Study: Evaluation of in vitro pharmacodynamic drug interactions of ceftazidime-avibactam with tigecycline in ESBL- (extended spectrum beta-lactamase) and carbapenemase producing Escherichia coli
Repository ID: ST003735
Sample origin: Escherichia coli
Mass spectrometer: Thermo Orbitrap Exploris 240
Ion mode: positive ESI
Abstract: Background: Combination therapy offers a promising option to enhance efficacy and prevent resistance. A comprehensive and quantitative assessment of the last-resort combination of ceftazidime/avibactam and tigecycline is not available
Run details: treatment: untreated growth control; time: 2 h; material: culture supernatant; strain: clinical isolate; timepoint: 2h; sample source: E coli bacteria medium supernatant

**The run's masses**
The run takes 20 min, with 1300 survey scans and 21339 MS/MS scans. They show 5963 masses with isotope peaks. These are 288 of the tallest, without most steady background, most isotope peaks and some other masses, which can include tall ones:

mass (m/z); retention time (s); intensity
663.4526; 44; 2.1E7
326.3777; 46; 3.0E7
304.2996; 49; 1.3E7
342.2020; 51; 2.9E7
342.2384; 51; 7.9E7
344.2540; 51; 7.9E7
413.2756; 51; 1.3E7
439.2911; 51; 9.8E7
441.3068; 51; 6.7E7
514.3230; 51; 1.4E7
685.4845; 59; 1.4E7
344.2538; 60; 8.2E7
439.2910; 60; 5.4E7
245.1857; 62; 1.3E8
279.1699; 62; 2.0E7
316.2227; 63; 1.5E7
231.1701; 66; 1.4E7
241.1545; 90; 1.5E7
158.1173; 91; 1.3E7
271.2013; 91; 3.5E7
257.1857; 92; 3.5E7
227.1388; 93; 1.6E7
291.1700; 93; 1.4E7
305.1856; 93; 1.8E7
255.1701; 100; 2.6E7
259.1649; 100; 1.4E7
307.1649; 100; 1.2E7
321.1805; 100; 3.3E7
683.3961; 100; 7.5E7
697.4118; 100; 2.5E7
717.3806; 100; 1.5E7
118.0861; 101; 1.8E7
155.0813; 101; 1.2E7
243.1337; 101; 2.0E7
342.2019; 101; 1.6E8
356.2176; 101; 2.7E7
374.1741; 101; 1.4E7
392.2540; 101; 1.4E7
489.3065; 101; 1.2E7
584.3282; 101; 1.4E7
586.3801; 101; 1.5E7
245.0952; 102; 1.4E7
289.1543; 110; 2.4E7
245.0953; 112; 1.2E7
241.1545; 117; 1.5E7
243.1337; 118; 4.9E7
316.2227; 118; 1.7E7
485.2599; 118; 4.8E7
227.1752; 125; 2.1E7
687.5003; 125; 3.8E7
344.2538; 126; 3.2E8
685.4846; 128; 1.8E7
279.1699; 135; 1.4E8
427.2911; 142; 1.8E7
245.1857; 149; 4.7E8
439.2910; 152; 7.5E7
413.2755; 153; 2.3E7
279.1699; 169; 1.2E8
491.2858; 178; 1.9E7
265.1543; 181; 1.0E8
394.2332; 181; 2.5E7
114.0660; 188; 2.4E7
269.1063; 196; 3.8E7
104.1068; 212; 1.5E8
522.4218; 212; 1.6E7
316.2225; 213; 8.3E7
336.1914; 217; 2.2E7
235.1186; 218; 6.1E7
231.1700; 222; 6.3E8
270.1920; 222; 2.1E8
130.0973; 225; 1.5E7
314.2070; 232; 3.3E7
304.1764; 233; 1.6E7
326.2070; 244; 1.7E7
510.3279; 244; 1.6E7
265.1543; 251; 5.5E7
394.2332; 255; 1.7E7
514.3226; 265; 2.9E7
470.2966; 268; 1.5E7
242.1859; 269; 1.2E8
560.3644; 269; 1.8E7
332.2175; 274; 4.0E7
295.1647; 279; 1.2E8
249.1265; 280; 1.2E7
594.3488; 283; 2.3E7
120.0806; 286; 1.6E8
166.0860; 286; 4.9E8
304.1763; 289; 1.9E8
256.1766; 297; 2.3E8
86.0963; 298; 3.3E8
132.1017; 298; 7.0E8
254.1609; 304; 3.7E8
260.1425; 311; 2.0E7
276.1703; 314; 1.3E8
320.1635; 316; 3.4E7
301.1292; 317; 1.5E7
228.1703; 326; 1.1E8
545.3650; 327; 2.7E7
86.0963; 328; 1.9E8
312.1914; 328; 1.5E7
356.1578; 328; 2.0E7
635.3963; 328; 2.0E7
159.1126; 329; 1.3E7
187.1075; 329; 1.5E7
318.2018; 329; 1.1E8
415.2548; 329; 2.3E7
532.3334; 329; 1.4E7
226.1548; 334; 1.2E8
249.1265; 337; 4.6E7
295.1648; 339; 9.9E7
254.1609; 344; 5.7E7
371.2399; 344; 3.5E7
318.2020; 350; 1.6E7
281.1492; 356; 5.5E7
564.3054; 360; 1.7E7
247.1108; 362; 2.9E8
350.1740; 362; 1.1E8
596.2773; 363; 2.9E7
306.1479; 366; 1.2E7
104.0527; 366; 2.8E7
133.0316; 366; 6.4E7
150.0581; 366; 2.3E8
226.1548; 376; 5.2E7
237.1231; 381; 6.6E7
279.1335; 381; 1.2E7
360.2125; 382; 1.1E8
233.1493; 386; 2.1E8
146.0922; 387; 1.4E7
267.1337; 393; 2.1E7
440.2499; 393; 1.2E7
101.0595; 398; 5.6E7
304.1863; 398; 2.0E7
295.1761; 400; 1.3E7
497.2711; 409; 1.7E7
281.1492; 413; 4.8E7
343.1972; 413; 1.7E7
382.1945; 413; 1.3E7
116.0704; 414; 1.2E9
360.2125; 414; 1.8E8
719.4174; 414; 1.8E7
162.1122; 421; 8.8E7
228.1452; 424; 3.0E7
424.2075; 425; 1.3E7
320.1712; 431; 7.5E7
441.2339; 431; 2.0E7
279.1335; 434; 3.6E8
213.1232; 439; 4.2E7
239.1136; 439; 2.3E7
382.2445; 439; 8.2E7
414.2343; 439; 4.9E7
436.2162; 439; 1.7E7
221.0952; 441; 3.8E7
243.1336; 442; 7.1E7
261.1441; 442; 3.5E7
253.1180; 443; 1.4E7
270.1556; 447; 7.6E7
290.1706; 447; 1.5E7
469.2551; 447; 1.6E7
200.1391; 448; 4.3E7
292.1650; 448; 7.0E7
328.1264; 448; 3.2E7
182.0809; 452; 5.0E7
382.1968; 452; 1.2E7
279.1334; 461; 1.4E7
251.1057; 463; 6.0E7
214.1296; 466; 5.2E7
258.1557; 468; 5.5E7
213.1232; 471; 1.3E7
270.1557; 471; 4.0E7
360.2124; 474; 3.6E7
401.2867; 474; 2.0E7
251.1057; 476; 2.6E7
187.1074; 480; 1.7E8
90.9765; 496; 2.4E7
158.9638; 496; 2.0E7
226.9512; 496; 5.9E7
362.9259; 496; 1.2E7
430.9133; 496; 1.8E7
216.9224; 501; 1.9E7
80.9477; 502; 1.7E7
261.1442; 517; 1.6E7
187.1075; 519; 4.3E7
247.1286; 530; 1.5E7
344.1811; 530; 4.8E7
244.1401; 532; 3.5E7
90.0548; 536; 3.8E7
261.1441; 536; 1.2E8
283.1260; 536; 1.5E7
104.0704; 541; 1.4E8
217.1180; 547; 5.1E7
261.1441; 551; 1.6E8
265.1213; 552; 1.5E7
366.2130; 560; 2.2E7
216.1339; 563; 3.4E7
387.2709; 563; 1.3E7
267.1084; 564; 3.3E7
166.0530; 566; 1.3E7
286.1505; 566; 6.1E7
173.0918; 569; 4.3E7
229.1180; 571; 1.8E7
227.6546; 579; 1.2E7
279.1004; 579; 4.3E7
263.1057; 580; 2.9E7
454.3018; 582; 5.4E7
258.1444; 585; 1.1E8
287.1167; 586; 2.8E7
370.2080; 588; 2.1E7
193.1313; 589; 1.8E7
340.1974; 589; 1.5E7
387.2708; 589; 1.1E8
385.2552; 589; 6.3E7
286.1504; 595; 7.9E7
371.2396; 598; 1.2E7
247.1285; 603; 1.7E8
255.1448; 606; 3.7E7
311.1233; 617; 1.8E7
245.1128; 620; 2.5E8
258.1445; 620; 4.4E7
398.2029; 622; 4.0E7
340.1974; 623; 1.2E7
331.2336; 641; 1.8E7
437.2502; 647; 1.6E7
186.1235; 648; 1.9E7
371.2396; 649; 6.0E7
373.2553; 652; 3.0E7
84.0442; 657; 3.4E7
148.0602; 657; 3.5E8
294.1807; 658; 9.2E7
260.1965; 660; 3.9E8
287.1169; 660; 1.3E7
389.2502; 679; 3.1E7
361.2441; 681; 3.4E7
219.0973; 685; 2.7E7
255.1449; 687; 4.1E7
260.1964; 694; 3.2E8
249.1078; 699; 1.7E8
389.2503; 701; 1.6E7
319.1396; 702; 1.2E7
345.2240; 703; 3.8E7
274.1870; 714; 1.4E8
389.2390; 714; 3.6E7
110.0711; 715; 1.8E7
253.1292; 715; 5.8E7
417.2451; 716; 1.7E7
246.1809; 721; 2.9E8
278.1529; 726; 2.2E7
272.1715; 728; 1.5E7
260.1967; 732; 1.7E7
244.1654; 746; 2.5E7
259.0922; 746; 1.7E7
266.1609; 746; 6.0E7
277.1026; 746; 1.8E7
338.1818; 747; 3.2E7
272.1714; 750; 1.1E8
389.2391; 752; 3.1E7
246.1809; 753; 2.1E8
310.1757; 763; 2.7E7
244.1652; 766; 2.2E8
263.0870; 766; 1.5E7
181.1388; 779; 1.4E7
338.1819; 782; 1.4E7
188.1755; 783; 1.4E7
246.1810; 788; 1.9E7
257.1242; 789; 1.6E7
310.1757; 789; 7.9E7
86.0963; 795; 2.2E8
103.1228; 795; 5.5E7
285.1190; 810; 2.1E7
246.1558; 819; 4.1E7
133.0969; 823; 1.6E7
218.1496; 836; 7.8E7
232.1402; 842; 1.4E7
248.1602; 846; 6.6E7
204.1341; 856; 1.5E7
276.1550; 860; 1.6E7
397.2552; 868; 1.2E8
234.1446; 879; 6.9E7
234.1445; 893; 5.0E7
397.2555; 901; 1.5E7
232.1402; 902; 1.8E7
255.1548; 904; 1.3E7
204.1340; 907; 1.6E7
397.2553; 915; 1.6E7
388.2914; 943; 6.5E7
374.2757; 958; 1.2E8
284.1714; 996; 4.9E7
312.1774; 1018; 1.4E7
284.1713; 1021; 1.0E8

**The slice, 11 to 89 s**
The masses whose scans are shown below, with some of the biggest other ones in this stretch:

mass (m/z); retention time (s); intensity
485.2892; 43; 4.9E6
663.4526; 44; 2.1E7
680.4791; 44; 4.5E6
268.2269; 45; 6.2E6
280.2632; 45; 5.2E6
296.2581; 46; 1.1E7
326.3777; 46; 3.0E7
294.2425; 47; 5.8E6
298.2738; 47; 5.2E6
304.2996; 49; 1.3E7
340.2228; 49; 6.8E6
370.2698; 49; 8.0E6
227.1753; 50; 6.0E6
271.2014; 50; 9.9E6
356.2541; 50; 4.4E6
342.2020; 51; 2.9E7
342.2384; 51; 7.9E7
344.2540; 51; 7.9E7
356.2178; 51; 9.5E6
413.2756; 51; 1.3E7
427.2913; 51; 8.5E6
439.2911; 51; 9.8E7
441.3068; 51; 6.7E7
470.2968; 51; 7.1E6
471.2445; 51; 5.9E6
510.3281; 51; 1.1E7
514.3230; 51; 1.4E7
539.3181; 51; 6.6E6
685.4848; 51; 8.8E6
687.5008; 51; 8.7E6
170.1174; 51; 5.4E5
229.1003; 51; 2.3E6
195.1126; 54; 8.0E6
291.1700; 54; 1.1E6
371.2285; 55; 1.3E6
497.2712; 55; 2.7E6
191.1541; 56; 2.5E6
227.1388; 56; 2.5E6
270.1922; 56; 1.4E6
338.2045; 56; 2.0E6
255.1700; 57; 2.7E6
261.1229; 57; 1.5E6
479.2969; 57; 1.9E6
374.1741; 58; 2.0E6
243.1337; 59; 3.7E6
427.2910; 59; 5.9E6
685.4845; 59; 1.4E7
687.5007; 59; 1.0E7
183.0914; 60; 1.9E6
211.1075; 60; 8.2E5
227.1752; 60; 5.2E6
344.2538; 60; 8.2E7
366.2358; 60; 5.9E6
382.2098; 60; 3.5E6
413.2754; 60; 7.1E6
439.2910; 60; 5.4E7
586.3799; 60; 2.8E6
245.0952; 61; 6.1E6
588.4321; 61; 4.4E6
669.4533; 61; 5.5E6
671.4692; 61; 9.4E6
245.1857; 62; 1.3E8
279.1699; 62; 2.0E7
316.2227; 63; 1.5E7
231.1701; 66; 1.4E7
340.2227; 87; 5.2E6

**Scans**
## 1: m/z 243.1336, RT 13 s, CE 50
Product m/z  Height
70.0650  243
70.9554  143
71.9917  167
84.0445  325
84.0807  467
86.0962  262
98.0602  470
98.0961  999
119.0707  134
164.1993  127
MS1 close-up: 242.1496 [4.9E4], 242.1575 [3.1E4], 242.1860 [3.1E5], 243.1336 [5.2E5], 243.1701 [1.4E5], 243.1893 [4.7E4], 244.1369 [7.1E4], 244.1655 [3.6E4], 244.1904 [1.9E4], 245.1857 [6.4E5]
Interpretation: Composition C11H19N2O4+; not identified further. Estimated probability 0.99.
Fragment ions: 70.0650 C4H8N+; 84.0445 C4H6NO+; 84.0807 C5H10N+; 86.0962 C5H12N+; 98.0602 C5H8NO+; 98.0961 C6H12N+; 119.0707 C5H11O3+

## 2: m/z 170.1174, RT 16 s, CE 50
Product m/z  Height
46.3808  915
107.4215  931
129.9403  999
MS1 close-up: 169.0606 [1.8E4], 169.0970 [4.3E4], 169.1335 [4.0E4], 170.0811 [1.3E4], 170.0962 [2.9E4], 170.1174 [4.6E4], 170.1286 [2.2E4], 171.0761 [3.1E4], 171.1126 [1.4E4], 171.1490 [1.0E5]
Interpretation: Composition C9H16NO2+; not identified further. A better scan would help confirm this. Much of the strong signal is not assigned to this ion. The spectrum may be mixed.

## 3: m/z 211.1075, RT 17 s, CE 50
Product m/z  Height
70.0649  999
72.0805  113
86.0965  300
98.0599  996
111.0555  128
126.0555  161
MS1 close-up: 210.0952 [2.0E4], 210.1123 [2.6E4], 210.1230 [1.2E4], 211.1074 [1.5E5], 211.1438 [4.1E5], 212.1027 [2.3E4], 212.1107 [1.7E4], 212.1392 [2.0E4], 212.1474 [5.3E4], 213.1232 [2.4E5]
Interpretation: Composition C10H15N2O3+; not identified further. Estimated probability 0.99.
Fragment ions: 70.0649 C4H8N+; 72.0805 C4H10N+; 86.0965 C5H12N+; 98.0599 C5H8NO+; 111.0555 C5H7N2O+; 126.0555 C6H8NO2+
Candidates for C10H14N2O3 [M+H]+, with the chance of each: Cyclic-Pro-hyp, O=C1C2CC(O)CN2C(=O)C2CCCN12: 0.10; something else: 0.90

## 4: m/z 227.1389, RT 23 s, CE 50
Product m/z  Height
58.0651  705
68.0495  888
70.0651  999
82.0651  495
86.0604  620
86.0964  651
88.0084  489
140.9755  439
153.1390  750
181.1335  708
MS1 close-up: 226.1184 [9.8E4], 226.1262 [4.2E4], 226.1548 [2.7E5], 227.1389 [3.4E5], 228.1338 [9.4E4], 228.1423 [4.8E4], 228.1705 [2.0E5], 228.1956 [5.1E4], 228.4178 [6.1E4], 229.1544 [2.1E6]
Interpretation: Likely formula C11H18N2O3 ([M+H]+, ion C11H19N2O3+). Estimated probability 0.95. Class: Carboxylic acids and derivatives.
Fragment ions: 58.0651 C3H8N+; 68.0495 C4H6N+; 70.0651 C4H8N+; 82.0651 C5H8N+; 86.0604 C4H8NO+; 86.0964 C5H12N+; 153.1390 C9H17N2+; 181.1335 C10H17N2O+
Candidates for C11H18N2O3 [M+H]+, with the chance of each: cyclo(L-Leu-L-4-Hyp), CC(C)CC1NC(=O)C2CC(O)CN2C1=O: 0.12; CC(C)CC1NC(=O)C2C(O)CCN2C1=O: 0.10; CCC(C)C1NC(=O)C2C(O)CCN2C1=O: 0.07; CCC(C)C1NC(=O)C2CCC(O)N2C1=O: 0.04; Staphyloamide A, CCC(C)C1NC(=O)C2(O)CCCN2C1=O: 0.04; something else: 0.63

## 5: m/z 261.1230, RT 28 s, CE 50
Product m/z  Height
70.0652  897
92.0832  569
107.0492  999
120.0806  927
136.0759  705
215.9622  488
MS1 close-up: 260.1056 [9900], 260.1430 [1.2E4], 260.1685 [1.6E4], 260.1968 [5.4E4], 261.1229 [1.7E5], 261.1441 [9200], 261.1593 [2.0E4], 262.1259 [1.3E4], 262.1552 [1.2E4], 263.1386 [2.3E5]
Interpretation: Tentatively cyclo(tyrosyl-prolyl), O=C1NC(Cc2ccc(O)cc2)C(=O)N2CCCC12 or a related isomer (C14H16N2O3, [M+H]+). Estimated probability 0.68. Class: Carboxylic acids and derivatives.
Fragment ions: 70.0652 C4H8N+; 107.0492 C7H7O+; 120.0806 C8H10N+; 136.0759 C8H10NO+

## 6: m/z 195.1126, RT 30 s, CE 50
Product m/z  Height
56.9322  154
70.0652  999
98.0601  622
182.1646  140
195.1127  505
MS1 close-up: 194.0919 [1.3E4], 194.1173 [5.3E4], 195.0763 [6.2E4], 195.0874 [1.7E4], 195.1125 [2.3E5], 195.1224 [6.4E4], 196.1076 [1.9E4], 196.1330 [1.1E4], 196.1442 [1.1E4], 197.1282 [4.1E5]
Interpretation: Composition C10H15N2O2+; not identified further. Estimated probability 0.99.
Fragment ions: 70.0652 C4H8N+; 98.0601 C5H8NO+; 195.1127 C10H15N2O2+ precursor

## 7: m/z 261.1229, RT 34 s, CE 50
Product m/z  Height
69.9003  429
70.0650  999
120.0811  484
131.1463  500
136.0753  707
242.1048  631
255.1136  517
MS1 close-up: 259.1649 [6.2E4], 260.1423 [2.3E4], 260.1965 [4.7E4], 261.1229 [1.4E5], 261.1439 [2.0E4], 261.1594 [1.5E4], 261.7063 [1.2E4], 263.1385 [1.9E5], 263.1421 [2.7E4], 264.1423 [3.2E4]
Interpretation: Tentatively cyclo(tyrosyl-prolyl), O=C1NC(Cc2ccc(O)cc2)C(=O)N2CCCC12 or a related isomer (C14H16N2O3, [M+H]+). Estimated probability 0.52. Class: Carboxylic acids and derivatives.
Fragment ions: 70.0650 C4H8N+; 120.0811 C8H10N+; 136.0753 C8H10NO+; 242.1048 C14H14N2O2+•

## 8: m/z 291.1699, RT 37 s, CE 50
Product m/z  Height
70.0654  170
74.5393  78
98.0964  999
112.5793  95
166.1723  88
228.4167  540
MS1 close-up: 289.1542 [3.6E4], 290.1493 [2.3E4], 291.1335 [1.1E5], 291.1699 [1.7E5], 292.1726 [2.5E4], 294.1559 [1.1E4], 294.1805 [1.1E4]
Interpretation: Tentatively ethyl piperidinoacetylaminobenzoate, CCOC(=O)c1ccc(NC(=O)CN2CCCCC2)cc1 or a related isomer (C16H22N2O3, [M+H]+). Estimated probability 0.51.
Fragment ions: 70.0654 C4H8N+; 98.0964 C6H12N+
Candidates for C16H22N2O3 [M+H]+, with the chance of each: ethyl piperidinoacetylaminobenzoate, CCOC(=O)c1ccc(NC(=O)CN2CCCCC2)cc1: 0.42; something else: 0.58

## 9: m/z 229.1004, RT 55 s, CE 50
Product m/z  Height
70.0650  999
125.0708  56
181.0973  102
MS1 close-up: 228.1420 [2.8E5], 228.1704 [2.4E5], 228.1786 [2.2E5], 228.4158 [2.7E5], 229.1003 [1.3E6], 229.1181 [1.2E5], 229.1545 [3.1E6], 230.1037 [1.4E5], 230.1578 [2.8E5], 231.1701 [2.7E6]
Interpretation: Likely formula C10H16N2O2S ([M+H]+, ion C10H17N2O2S+). Estimated probability 0.96. Class: Carboxylic acids and derivatives.
Fragment ions: 70.0650 C4H8N+; 125.0708 C6H9N2O+; 181.0973 C9H13N2O2+
Candidates for C10H16N2O2S [M+H]+, with the chance of each: cyclo(methionylpropyl), CSCCC1NC(=O)C2CCCN2C1=O: 0.49; something else: 0.51

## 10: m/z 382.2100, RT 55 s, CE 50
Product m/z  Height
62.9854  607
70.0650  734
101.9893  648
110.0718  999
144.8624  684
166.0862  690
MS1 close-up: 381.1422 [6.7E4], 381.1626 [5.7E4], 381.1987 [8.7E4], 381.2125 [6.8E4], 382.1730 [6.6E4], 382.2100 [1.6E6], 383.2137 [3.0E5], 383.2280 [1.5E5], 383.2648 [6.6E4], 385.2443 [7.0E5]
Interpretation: Tentatively Leu-Ile-Val, CCC(C)C(NC(=O)C(N)CC(C)C)C(=O)NC(C(=O)O)C(C)C or a related isomer (C17H33N3O4, [M+K]+). Another ion of the same compound would help confirm this. Estimated probability 0.51.
Fragment ions: 70.0650 C4H8N+; 110.0718 C5H8N3+; 166.0862 C9H12NO2+

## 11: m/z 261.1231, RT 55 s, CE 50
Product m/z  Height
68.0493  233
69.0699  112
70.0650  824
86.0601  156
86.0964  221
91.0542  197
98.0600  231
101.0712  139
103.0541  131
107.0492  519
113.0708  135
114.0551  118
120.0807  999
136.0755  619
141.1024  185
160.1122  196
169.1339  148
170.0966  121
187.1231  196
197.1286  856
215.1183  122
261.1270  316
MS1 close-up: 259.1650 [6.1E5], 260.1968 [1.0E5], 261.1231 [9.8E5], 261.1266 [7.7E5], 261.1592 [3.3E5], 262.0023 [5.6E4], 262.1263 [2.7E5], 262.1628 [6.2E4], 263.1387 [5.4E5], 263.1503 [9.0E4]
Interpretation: [M+H]+ of C14H16N2O3. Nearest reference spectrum cyclo(tyrosyl-prolyl), N1C(=O)C2CCCN2C(=O)C1Cc1ccc(O)cc1; the fit is partial, so an isomer is as likely. Compound class: Organic acids and derivatives > Carboxylic acids and derivatives.
Fragment ions: 68.0493 C4H6N+; 69.0699 C5H9+; 70.0650 C4H8N+; 86.0601 C4H8NO+; 86.0964 C5H12N+; 91.0542 C7H7+; 98.0600 C5H8NO+; 101.0712 C4H9N2O+; 103.0541 C8H7+; 107.0492 C7H7O+; 113.0708 C5H9N2O+; 114.0551 C5H8NO2+; 120.0807 C8H10N+; 136.0755 C8H10NO+; 141.1024 C7H13N2O+

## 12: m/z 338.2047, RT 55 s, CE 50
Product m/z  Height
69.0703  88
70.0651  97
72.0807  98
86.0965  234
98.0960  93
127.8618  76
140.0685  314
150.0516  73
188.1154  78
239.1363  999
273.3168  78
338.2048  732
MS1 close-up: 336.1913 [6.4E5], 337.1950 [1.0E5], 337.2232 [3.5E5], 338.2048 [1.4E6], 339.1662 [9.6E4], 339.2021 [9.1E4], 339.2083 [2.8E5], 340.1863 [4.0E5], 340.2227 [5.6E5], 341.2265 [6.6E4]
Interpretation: Likely formula C15H29N3O4 ([M+Na]+, ion C15H29N3NaO4+). Estimated probability 0.97.
Fragment ions: 69.0703 C5H9+; 70.0651 C4H8N+; 72.0807 C4H10N+; 86.0965 C5H12N+; 98.0960 C6H12N+; 140.0685 C5H11NNaO2+; 188.1154 C9H15N3Na+; 239.1363 C10H20N2NaO3+; 338.2048 C15H29N3NaO4+ precursor
Candidates for C15H29N3O4 [M+Na]+, with the chance of each: CC(C)C(N)C(=O)NC(C(=O)NC(C(=O)O)C(C)C)C(C)C: 0.35; something else: 0.65

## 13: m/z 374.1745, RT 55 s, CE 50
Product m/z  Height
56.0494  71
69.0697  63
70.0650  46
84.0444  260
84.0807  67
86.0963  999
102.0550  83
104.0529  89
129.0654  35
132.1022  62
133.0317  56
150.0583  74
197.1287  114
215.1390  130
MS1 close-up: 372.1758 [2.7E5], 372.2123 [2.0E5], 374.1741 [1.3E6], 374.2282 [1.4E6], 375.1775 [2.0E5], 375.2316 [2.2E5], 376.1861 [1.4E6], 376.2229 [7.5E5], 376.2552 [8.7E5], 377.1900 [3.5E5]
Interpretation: Tentatively Glu-Ile-Met, CCC(C)C(NC(=O)C(N)CCC(=O)O)C(=O)NC(CCSC)C(=O)O or a related isomer (C16H29N3O6S, [M+H-H2O]+). Estimated probability 0.50. Class: Polypeptides. The spectrum may be mixed.
Fragment ions: 56.0494 C3H6N+; 69.0697 C5H9+; 70.0650 C4H8N+; 84.0444 C4H6NO+; 84.0807 C5H10N+; 86.0963 C5H12N+; 102.0550 C4H8NO2+; 104.0529 C4H10NS+; 132.1022 C6H14NO2+; 133.0317 C5H9O2S+; 150.0583 C5H12NO2S+; 197.1287 C10H17N2O2+; 215.1390 C10H19N2O3+
Candidates for C16H29N3O6S [M+H-H2O]+, with the chance of each: Glu-Ile-Met, CCC(C)C(NC(=O)C(N)CCC(=O)O)C(=O)NC(CCSC)C(=O)O: 0.12; something else: 0.88

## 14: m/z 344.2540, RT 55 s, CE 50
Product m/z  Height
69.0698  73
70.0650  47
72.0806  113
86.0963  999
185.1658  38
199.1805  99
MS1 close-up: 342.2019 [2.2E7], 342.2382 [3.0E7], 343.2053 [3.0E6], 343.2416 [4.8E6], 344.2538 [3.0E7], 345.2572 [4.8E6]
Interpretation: Elutes with scan 10, and together they fit one molecule, C17H33N3O4, as [M+K]+ there and [M+H]+ here. The ion is then C17H34N3O4+.
Fragment ions: 69.0698 C5H9+; 70.0650 C4H8N+; 72.0806 C4H10N+; 86.0963 C5H12N+; 199.1805 C11H23N2O+
Candidates for C17H33N3O4 [M+H]+, with the chance of each: Ile-Ile-Val, CCC(C)C(N)C(=O)NC(C(=O)NC(C(=O)O)C(C)C)C(C)CC: 0.18; Leu-Ile-Val, CCC(C)C(NC(=O)C(N)CC(C)C)C(=O)NC(C(=O)O)C(C)C: 0.07; Ile-Leu-Val, CCC(C)C(N)C(=O)NC(CC(C)C)C(=O)NC(C(=O)O)C(C)C: 0.07; Leu-Leu-Val, CC(C)CC(N)C(=O)NC(CC(C)C)C(=O)NC(C(=O)O)C(C)C: 0.05; something else: 0.63

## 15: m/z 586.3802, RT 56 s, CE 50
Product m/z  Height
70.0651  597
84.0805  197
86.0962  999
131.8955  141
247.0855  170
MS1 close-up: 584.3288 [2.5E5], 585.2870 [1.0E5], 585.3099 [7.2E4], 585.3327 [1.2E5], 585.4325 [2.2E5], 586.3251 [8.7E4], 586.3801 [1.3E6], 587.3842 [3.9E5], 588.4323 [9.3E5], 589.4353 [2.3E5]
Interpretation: Ion formula probably C28H52N5O8+. This spectrum alone may not be enough to confirm it. Estimated probability 0.80.
Fragment ions: 70.0651 C4H8N+; 84.0805 C5H10N+; 86.0962 C5H12N+; 247.0855 C16H11N2O+

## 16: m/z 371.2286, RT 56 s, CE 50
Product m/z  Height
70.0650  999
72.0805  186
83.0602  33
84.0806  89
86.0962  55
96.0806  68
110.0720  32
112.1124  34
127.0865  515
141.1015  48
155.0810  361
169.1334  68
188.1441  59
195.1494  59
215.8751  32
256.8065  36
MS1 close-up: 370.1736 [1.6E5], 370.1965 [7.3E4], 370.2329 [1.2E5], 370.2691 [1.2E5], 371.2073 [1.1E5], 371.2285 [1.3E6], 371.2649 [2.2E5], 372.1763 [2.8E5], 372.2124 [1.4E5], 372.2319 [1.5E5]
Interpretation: Likely formula C17H30N4O5 ([M+H]+, ion C17H31N4O5+). Estimated probability 0.99. Class: Polypeptides.
Fragment ions: 70.0650 C4H8N+; 72.0805 C4H10N+; 84.0806 C5H10N+; 86.0962 C5H12N+; 96.0806 C6H10N+; 127.0865 C6H11N2O+; 141.1015 C7H13N2O+; 155.0810 C7H11N2O2+; 169.1334 C9H17N2O+; 188.1441 C13H18N+; 195.1494 C11H19N2O+
Candidates for C17H30N4O5 [M+H]+, with the chance of each: CC(C)C(NC(=O)C(NC(=O)C1CCCN1C(=O)CN)C(C)C)C(=O)O (in silico): 0.22; something else: 0.78

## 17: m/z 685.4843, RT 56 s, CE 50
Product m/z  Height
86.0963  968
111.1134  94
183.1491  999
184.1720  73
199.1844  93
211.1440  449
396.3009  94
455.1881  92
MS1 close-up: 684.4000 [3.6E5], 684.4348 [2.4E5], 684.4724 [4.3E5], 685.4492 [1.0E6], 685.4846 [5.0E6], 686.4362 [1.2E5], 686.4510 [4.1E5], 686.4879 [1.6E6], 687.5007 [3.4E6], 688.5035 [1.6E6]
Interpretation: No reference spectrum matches. Tentative formulas, best first: C33H69N2O12+ 0.19. Small ions: 86.0963 C5H12N+. Possible markers: 86.0963 (leucine or isoleucine immonium).

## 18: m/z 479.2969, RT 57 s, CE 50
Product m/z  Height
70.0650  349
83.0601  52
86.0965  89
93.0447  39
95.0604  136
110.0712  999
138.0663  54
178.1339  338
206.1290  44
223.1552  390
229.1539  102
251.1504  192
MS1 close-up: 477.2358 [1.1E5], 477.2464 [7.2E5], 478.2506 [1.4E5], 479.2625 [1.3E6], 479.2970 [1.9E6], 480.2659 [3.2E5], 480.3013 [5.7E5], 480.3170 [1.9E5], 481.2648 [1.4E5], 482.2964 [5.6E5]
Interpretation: Composition C23H39N6O5+; not identified further. Estimated probability 1.00. Class: Polypeptides.
Fragment ions: 70.0650 C4H8N+; 83.0601 C4H7N2+; 86.0965 C5H12N+; 95.0604 C5H7N2+; 110.0712 C5H8N3+; 138.0663 C6H8N3O+; 178.1339 C10H16N3+; 206.1290 C11H16N3O+; 223.1552 C11H19N4O+; 229.1539 C11H21N2O3+; 251.1504 C12H19N4O2+

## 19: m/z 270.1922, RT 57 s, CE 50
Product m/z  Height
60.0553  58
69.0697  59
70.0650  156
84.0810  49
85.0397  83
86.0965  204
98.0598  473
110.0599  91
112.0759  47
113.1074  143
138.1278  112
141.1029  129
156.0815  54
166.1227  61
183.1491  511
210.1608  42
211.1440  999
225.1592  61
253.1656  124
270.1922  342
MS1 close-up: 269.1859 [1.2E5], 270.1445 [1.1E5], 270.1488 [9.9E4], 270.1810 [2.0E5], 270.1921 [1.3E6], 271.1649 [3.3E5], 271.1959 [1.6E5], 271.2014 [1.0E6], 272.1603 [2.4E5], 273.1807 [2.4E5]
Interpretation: Likely formula C12H23N5O2 ([M+H]+, ion C12H24N5O2+). Estimated probability 0.99. Class: Carboxylic acids and derivatives.
Fragment ions: 69.0697 C5H9+; 70.0650 C4H8N+; 84.0810 C5H10N+; 85.0397 C3H5N2O+; 86.0965 C5H12N+; 98.0598 C5H8NO+; 110.0599 C6H8NO+; 112.0759 C6H10NO+; 113.1074 C6H13N2+; 138.1278 C9H16N+; 141.1029 C7H13N2O+; 166.1227 C10H16NO+; 183.1491 C10H19N2O+; 210.1608 C11H20N3O+; 211.1440 C11H19N2O2+; 253.1656 C12H21N4O2+; 270.1922 C12H24N5O2+ precursor
Candidates for C12H23N5O2 [M+H]+, with the chance of each: cyclo(L-Leu-Arg), CC(C)CC1NC(=O)C(CCCNC(=N)N)NC1=O: 0.44; CCC(C)C1NC(=O)C(CCCNC(=N)N)NC1=O (in silico): 0.07; something else: 0.49

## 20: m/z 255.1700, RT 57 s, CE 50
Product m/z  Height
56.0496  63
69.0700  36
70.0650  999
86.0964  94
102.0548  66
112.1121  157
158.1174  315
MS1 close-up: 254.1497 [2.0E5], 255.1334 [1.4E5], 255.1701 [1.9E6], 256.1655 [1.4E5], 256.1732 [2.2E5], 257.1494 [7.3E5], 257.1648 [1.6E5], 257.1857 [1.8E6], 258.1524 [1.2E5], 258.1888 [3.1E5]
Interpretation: Likely formula C13H22N2O3 ([M+H]+, ion C13H23N2O3+). Estimated probability 0.77. Class: Carboxylic acids and derivatives.
Fragment ions: 56.0496 C3H6N+; 70.0650 C4H8N+; 86.0964 C5H12N+; 102.0548 C4H8NO2+; 112.1121 C7H14N+; 158.1174 C8H16NO2+

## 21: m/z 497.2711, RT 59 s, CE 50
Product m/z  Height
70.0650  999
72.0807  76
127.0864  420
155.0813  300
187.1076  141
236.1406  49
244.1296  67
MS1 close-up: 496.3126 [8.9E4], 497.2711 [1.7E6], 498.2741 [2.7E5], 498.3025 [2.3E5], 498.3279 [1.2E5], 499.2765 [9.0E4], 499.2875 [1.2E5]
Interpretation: Tentatively CC(NC(=O)C1CCCN1C(=O)CNC(=O)C(NC(=O)C1CCCN1C(=O)CN)C(C)C)C(=O)O or a related isomer (C22H36N6O7, [M+H]+). Estimated probability 0.53.
Fragment ions: 70.0650 C4H8N+; 72.0807 C4H10N+; 127.0864 C6H11N2O+; 155.0813 C7H11N2O2+; 187.1076 C8H15N2O3+; 244.1296 C10H18N3O4+
Candidates for C22H36N6O7 [M+H]+, with the chance of each: CC(NC(=O)C1CCCN1C(=O)CNC(=O)C(NC(=O)C1CCCN1C(=O)CN)C(C)C)C(=O)O: 0.41; something else: 0.59

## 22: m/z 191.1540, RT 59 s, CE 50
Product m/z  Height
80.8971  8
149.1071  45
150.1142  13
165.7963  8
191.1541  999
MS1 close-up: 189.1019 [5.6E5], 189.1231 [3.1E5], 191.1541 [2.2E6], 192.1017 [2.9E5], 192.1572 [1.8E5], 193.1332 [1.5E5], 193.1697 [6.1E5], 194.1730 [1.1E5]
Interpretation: Likely formula C12H18N2 ([M+H]+, ion C12H19N2+). Estimated probability 0.80.
Fragment ions: 149.1071 C9H13N2+; 150.1142 C9H14N2+•; 191.1541 C12H19N2+ precursor

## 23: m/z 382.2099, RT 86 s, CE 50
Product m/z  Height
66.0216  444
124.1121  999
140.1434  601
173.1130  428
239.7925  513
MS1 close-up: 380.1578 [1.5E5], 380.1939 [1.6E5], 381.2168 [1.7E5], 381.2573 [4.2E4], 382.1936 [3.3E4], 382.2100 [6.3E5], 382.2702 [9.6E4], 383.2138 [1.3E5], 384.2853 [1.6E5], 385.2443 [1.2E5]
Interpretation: Tentatively Leu-Ile-Val, CCC(C)C(NC(=O)C(N)CC(C)C)C(=O)NC(C(=O)O)C(C)C or a related isomer (C17H33N3O4, [M+K]+). Another ion of the same compound would help confirm this. Estimated probability 0.51.
Fragment ions: 66.0216 C3H2N2+•; 124.1121 C8H14N+; 140.1434 C9H18N+

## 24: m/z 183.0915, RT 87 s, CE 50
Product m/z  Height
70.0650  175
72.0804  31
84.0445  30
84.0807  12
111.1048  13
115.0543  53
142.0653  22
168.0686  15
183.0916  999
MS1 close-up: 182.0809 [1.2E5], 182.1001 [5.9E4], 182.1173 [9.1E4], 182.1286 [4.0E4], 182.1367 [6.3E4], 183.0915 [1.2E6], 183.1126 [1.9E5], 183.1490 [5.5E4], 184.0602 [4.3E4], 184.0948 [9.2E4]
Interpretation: Composition C12H11N2+; not identified further.

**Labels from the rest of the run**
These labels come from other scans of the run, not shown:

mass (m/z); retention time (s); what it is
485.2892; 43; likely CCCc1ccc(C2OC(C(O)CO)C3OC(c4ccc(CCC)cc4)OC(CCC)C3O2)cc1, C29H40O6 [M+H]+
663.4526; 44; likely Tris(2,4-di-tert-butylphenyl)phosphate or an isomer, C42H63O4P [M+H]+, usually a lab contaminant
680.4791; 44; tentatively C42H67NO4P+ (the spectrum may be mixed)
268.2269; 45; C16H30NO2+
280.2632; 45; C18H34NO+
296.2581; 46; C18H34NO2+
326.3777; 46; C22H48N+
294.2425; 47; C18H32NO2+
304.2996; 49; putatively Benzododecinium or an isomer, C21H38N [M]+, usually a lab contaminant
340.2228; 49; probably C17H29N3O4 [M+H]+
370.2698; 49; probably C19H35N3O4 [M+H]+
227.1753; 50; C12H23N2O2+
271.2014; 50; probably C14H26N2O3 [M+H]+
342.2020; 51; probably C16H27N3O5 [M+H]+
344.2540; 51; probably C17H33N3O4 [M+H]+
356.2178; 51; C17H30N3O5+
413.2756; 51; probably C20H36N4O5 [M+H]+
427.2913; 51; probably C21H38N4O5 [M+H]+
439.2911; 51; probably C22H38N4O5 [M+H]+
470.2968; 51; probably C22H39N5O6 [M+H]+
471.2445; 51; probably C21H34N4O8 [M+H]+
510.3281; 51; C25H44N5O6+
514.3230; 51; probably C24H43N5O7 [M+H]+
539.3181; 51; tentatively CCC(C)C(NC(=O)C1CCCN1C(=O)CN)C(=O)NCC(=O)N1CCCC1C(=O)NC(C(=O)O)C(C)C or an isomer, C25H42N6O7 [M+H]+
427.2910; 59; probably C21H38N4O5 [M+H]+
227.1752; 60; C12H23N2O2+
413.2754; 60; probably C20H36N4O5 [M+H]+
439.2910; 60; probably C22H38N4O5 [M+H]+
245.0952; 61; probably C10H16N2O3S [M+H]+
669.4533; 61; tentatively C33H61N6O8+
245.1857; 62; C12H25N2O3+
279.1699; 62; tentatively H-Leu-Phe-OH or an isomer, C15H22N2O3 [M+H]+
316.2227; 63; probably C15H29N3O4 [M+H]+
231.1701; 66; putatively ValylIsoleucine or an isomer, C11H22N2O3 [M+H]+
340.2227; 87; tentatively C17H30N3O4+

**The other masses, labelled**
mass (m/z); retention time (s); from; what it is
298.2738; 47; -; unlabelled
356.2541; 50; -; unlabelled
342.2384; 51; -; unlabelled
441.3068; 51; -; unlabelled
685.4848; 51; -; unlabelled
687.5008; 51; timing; probably [2M+H]+ of the molecule that gives 344.2540 (C17H33N3O4)
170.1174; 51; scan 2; probably C9H16NO2+ (the spectrum may be mixed)
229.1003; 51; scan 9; probably C10H16N2O2S [M+H]+
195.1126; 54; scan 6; C10H15N2O2+
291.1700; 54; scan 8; tentatively ethyl piperidinoacetylaminobenzoate or an isomer, C16H22N2O3 [M+H]+
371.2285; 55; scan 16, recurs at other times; probably C17H30N4O5 [M+H]+ (perhaps background, or a peak's tail)
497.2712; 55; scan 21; tentatively CC(NC(=O)C1CCCN1C(=O)CNC(=O)C(NC(=O)C1CCCN1C(=O)CN)C(C)C)C(=O)O or an isomer, C22H36N6O7 [M+H]+
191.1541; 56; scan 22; probably C12H18N2 [M+H]+
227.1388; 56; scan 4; probably C11H18N2O3 [M+H]+
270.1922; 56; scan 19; probably C12H23N5O2 [M+H]+
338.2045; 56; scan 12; probably C15H29N3O4 [M+Na]+
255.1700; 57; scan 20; probably C13H22N2O3 [M+H]+
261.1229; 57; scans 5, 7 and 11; tentatively cyclo(tyrosyl-prolyl) or an isomer, C14H16N2O3 [M+H]+
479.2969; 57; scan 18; C23H39N6O5+
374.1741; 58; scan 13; tentatively Glu-Ile-Met or an isomer, C16H29N3O6S [M+H-H2O]+ (the spectrum may be mixed)
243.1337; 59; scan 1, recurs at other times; C11H19N2O4+ (perhaps background, or a peak's tail)
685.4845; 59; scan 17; unlabelled
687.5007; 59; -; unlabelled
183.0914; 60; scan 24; probably C12H11N2+
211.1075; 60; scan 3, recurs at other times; C10H15N2O3+ (perhaps background, or a peak's tail)
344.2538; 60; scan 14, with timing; probably [M+H]+ of the molecule that gives 382.2098 (tentatively Leu-Ile-Val or an isomer)
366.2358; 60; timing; probably [M+Na]+ of the molecule that gives 382.2098 (tentatively Leu-Ile-Val or an isomer)
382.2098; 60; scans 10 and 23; tentatively Leu-Ile-Val or an isomer, C17H33N3O4 [M+K]+
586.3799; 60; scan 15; tentatively C28H52N5O8+
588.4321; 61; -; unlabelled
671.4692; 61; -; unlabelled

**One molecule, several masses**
- At 51 s, 2 masses probably come from one molecule, C17H33N3O4: 344.2540 [M+H]+ and 687.5008 [2M+H]+.
- At 60 s, 3 masses probably come from one molecule, tentatively Leu-Ile-Val or an isomer (C17H33N3O4): 382.2098 [M+K]+, 344.2538 [M+H]+ and 366.2358 [M+Na]+.